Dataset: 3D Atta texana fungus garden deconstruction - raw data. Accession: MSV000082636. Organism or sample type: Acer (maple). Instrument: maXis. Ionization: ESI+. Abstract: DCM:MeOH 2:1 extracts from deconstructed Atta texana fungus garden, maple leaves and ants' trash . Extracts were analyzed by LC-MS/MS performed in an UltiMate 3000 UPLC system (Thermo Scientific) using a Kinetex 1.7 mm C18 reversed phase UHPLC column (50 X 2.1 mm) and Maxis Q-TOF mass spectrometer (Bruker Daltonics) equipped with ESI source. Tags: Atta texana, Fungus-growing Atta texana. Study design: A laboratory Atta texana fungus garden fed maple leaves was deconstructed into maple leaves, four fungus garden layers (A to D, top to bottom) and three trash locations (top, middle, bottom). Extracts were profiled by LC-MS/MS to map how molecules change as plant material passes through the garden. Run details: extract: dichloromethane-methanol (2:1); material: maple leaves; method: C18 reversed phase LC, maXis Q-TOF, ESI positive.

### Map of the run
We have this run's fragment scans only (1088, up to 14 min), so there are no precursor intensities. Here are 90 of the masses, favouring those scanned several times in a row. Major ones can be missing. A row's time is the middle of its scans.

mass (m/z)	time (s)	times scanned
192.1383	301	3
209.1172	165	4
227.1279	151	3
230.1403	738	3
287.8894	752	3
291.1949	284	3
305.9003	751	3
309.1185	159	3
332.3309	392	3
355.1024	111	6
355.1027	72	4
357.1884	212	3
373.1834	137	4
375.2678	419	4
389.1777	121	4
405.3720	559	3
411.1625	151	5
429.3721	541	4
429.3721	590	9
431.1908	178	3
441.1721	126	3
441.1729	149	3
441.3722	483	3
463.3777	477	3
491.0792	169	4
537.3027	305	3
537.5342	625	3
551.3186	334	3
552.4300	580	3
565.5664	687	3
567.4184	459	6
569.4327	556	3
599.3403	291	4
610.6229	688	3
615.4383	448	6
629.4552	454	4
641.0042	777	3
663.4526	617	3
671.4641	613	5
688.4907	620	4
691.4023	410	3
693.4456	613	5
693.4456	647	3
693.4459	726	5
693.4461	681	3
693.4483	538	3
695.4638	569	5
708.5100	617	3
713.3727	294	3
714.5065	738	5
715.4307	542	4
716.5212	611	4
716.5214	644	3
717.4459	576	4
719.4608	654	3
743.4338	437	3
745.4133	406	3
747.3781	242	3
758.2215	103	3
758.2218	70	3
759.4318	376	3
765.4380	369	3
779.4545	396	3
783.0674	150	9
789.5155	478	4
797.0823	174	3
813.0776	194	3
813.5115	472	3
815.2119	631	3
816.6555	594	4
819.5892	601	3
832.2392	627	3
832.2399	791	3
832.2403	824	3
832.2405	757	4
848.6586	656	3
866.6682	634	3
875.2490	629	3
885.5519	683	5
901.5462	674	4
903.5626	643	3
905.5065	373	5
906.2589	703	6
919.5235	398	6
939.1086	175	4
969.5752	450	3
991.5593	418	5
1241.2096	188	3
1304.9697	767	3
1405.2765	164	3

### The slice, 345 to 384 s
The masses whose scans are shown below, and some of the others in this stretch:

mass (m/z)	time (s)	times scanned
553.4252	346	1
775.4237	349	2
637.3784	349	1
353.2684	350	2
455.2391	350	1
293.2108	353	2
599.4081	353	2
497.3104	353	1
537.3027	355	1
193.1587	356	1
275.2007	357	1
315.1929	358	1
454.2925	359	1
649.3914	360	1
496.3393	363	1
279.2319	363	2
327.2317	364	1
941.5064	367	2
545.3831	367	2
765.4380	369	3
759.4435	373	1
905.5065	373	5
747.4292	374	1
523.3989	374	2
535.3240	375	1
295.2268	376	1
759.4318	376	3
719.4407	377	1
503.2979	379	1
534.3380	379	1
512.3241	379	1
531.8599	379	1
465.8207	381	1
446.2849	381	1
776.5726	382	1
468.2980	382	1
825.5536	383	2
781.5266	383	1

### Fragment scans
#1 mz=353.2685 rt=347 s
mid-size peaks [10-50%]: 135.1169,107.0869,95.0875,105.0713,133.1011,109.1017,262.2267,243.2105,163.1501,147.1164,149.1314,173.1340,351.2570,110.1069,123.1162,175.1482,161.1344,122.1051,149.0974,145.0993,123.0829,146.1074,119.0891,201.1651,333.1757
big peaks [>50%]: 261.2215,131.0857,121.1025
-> Composition C21H37O4+; not identified further. A better scan would help confirm this.

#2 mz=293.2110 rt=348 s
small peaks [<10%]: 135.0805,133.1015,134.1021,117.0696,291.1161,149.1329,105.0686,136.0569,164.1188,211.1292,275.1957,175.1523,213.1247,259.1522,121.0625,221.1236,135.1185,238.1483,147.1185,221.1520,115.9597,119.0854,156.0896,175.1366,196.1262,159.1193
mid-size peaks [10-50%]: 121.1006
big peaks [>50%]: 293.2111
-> Composition C18H29O3+; not identified further.

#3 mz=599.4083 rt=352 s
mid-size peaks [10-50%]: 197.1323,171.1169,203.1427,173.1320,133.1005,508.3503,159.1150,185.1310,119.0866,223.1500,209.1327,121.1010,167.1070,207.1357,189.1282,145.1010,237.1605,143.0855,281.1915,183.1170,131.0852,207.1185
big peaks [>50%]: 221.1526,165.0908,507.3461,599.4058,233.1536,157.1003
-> Low-mass fragments fit 173.1320 C13H17+, 171.1169 C13H15+, 145.1010 C11H13+, 143.0855 C11H11+, 133.1005 C10H13+, 131.0852 C10H11+, 121.1010 C9H13+. No confident formula. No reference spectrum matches.

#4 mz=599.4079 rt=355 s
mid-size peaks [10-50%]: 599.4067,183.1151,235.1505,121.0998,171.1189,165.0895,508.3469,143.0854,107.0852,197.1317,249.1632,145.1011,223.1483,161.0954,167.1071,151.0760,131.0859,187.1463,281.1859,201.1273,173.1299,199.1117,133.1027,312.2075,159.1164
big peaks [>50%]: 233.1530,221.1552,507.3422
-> Best ion formula, uncertain: C40H55O4+. A better scan would help confirm this.

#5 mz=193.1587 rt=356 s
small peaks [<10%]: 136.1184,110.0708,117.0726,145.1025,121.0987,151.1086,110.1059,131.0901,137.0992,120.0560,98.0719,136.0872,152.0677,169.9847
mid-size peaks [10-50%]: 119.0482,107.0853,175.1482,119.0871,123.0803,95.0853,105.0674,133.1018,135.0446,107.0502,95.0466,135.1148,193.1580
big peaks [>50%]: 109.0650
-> C13H21O+; most likely C13H20O as [M+H]+. No structure assigned. Confidence 0.83.
Peak assignments:
- m/z 95.0853 C7H11+ loss of C6H10O
- m/z 107.0502 C7H7O+ loss of C6H14
- m/z 107.0853 C8H11+ loss of C5H10O
- m/z 109.0650 C7H9O+ loss of C6H12
- m/z 123.0803 C8H11O+ loss of C5H10
- m/z 133.1018 C10H13+ loss of C3H8O
- m/z 175.1482 C13H19+ loss of H2O
- m/z 193.1580 precursor

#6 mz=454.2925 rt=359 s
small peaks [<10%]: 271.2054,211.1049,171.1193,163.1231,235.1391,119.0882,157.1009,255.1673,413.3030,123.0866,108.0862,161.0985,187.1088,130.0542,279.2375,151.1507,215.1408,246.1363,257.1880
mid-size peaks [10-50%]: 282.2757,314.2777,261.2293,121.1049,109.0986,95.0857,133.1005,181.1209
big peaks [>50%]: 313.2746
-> lysophosphatidylethanolamine; LPE 16:0; C21H44NO7P; [M+H]+.
Peak assignments:
- m/z 95.0857 C7H11+
- m/z 133.1005 C10H13+
- m/z 157.1009 C12H13+
- m/z 271.2054 C19H27O+
- m/z 313.2746 C19H37O3+

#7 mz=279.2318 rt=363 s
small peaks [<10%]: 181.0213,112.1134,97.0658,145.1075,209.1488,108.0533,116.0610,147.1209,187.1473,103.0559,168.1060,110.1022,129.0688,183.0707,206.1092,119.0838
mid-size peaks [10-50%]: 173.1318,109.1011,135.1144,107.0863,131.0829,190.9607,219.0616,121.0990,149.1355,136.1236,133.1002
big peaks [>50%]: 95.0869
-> Best ion formula, uncertain: C18H31O2+.

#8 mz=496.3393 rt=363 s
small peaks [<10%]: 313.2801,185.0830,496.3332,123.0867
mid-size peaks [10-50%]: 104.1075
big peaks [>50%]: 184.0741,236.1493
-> Lipid: LPC 16:0 (C24H50NO7P, [M+H]+).
Peak assignments:
- m/z 104.1075 C5H14NO+
- m/z 184.0741 C5H15NO4P+

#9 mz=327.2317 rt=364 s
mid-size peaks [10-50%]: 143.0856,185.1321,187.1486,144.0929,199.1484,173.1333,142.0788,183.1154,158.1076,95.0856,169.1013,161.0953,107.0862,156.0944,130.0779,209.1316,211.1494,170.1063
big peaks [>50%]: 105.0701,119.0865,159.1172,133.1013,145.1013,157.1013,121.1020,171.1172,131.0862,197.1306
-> Composition C22H31O2+; not identified further. Confidence 1.00.
Peak assignments:
- m/z 95.0856 C7H11+
- m/z 105.0701 C8H9+
- m/z 107.0862 C8H11+
- m/z 119.0865 C9H11+
- m/z 121.1020 C9H13+
- m/z 130.0779 C10H10+•
- m/z 131.0862 C10H11+
- m/z 133.1013 C10H13+
- m/z 142.0788 C11H10+•
- m/z 143.0856 C11H11+
- m/z 144.0929 C11H12+•
- m/z 145.1013 C11H13+
- m/z 156.0944 C12H12+•
- m/z 157.1013 C12H13+
- m/z 159.1172 C12H15+
- m/z 161.0953 C11H13O+
- m/z 169.1013 C13H13+
- m/z 171.1172 C13H15+
- m/z 173.1333 C13H17+
- m/z 185.1321 C14H17+
- m/z 187.1486 C14H19+
- m/z 199.1484 C15H19+
- m/z 209.1316 C16H17+
- m/z 211.1494 C16H19+

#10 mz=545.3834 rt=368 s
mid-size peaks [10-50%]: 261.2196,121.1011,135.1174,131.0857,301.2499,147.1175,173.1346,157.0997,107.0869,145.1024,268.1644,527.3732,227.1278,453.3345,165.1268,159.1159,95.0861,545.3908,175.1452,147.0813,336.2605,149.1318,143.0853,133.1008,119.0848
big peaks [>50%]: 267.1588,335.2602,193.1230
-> Best ion formula, uncertain: C33H53O6+.
Peak assignments:
- m/z 95.0861 C7H11+
- m/z 119.0848 C9H11+
- m/z 121.1011 C9H13+
- m/z 131.0857 C10H11+
- m/z 133.1008 C10H13+
- m/z 135.1174 C10H15+
- m/z 143.0853 C11H11+
- m/z 147.0813 C10H11O+
- m/z 147.1175 C11H15+
- m/z 149.1318 C11H17+
- m/z 165.1268 C11H17O+
- m/z 193.1230 C12H17O2+
- m/z 227.1278 C12H19O4+
- m/z 267.1588 C15H23O4+
- m/z 335.2602 C21H35O3+
- m/z 453.3345 C30H45O3+ loss of C3H8O3
- m/z 527.3732 C33H51O5+ loss of H2O
- m/z 545.3908 precursor

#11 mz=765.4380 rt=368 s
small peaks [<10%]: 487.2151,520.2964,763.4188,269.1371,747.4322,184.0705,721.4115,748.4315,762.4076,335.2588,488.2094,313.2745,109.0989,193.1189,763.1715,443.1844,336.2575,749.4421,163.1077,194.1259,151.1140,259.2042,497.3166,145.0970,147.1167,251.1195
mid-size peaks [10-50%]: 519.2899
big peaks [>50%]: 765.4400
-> Mass differences fit H2O to 747.4322. Low-mass fragments fit 163.1077 C6H15N2O3+. No confident formula. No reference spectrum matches.

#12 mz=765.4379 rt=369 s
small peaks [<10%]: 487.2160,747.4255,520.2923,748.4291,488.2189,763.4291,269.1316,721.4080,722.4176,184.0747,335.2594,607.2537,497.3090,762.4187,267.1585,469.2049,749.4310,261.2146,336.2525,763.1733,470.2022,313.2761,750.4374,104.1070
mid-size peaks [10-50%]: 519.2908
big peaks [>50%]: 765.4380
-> C39H66NaO13+; most likely C39H66O13 as [M+Na]+. No structure assigned. Confidence 0.80.
Peak assignments:
- m/z 267.1585 C15H23O4+
- m/z 335.2594 C21H35O3+
- m/z 469.2049 C21H34NaO10+
- m/z 519.2908 C27H44NaO8+
- m/z 765.4380 precursor

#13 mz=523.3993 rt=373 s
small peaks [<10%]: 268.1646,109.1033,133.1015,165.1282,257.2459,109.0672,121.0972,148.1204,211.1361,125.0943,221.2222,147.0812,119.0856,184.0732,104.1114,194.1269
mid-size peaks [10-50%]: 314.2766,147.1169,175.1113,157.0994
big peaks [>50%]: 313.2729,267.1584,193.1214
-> Best ion formula, uncertain: C31H55O6+. This ion alone may not settle the call. Confidence 0.52.
Peak assignments:
- m/z 119.0856 C9H11+
- m/z 133.1015 C10H13+
- m/z 147.0812 C10H11O+
- m/z 147.1169 C11H15+
- m/z 165.1282 C11H17O+
- m/z 175.1113 C12H15O+
- m/z 267.1584 C15H23O4+
- m/z 313.2729 C19H37O3+

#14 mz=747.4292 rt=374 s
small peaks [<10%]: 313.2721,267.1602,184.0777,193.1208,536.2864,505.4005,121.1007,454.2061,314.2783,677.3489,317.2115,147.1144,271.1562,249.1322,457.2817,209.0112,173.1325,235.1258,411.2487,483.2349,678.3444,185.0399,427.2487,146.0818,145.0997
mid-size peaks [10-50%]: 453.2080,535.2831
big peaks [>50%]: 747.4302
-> Best ion formula, uncertain: C39H64NaO12+. This ion alone may not settle the call.

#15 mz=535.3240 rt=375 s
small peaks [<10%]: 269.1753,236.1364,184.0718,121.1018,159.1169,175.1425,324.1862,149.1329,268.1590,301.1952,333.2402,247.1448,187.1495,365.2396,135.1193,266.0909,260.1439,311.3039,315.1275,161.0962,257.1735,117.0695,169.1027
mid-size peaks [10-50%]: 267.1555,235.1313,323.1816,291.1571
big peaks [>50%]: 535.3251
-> Low-mass fragments fit 159.1169 C12H15+, 149.1329 C11H17+, 121.1018 C9H13+, 117.0695 C9H9+. No confident formula. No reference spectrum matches.

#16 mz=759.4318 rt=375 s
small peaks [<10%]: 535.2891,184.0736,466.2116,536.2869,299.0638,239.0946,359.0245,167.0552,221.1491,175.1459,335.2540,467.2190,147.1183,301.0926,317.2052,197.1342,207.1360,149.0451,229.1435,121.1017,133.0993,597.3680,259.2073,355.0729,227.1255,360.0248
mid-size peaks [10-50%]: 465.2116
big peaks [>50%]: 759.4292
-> Low-mass fragments fit 121.1017 C9H13+. No confident formula. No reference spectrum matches.

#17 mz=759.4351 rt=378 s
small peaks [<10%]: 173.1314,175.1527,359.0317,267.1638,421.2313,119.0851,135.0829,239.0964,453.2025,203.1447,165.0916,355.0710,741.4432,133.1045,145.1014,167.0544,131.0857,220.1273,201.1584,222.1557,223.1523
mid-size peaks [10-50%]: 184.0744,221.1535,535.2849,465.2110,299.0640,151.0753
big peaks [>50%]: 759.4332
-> Low-mass fragments fit 145.1014 C11H13+, 131.0857 C10H11+, 119.0851 C9H11+. No confident formula. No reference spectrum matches.

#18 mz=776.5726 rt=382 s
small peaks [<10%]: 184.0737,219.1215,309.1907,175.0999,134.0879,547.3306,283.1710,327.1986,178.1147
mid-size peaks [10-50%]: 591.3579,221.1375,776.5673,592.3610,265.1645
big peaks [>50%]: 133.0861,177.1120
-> C38H82NO14+; most likely C38H78O14 as [M+NH4]+. No structure assigned. Confidence 0.75.
Peak assignments:
- m/z 133.0861 C6H13O3+
- m/z 177.1120 C8H17O4+
- m/z 221.1375 C10H21O5+
- m/z 265.1645 C12H25O6+
- m/z 283.1710 C19H23O2+
- m/z 309.1907 C14H29O7+
- m/z 547.3306 C24H51O13+
- m/z 591.3579 C26H55O14+
- m/z 776.5673 precursor
Chance of each structure for C38H78O14 [M+NH4]+:
- CCCCCCCCCCCCOCCOCCOCCOCCOCCOCCOCCOCCOCCOCCOCCOCCOCCO 0.43
- none of these 0.57

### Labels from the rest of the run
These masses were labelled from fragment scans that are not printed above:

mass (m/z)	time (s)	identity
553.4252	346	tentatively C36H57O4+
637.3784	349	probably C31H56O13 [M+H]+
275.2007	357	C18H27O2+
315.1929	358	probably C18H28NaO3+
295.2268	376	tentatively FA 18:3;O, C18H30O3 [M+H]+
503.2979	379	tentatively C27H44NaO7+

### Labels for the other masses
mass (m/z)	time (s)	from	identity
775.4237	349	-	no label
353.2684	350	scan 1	probably C21H37O4+
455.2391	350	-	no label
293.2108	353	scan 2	probably C18H29O3+
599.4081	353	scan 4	tentatively C40H55O4+
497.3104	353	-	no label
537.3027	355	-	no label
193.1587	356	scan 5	probably C13H20O [M+H]+
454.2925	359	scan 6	LPE 16:0, C21H44NO7P [M+H]+
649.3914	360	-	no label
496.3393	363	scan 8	LPC 16:0, C24H50NO7P [M+H]+
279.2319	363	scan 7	tentatively C18H31O2+
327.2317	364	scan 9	C22H31O2+
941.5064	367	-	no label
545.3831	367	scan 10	tentatively C33H53O6+
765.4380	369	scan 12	probably C39H66O13 [M+Na]+
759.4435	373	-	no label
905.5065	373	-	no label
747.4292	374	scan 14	tentatively C39H64NaO12+
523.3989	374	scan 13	tentatively C31H55O6+
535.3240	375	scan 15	no label
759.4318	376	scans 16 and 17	no label
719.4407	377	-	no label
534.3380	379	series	likely an ethoxylated polymer, in a series 44.026 Da apart in neutral mass
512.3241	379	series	likely an ethoxylated polymer, in a series 44.026 Da apart in neutral mass
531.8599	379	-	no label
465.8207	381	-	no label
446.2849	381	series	likely an ethoxylated polymer, in a series 44.026 Da apart in neutral mass
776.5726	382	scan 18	probably C38H78O14 [M+NH4]+
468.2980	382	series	likely an ethoxylated polymer, in a series 44.026 Da apart in neutral mass
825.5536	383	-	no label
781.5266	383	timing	probably [M+Na]+ of the molecule that gives 776.5726 (C38H78O14)

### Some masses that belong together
- At 382 s, 2 masses probably come from one molecule, C38H78O14: 776.5726 [M+NH4]+ and 781.5266 [M+Na]+.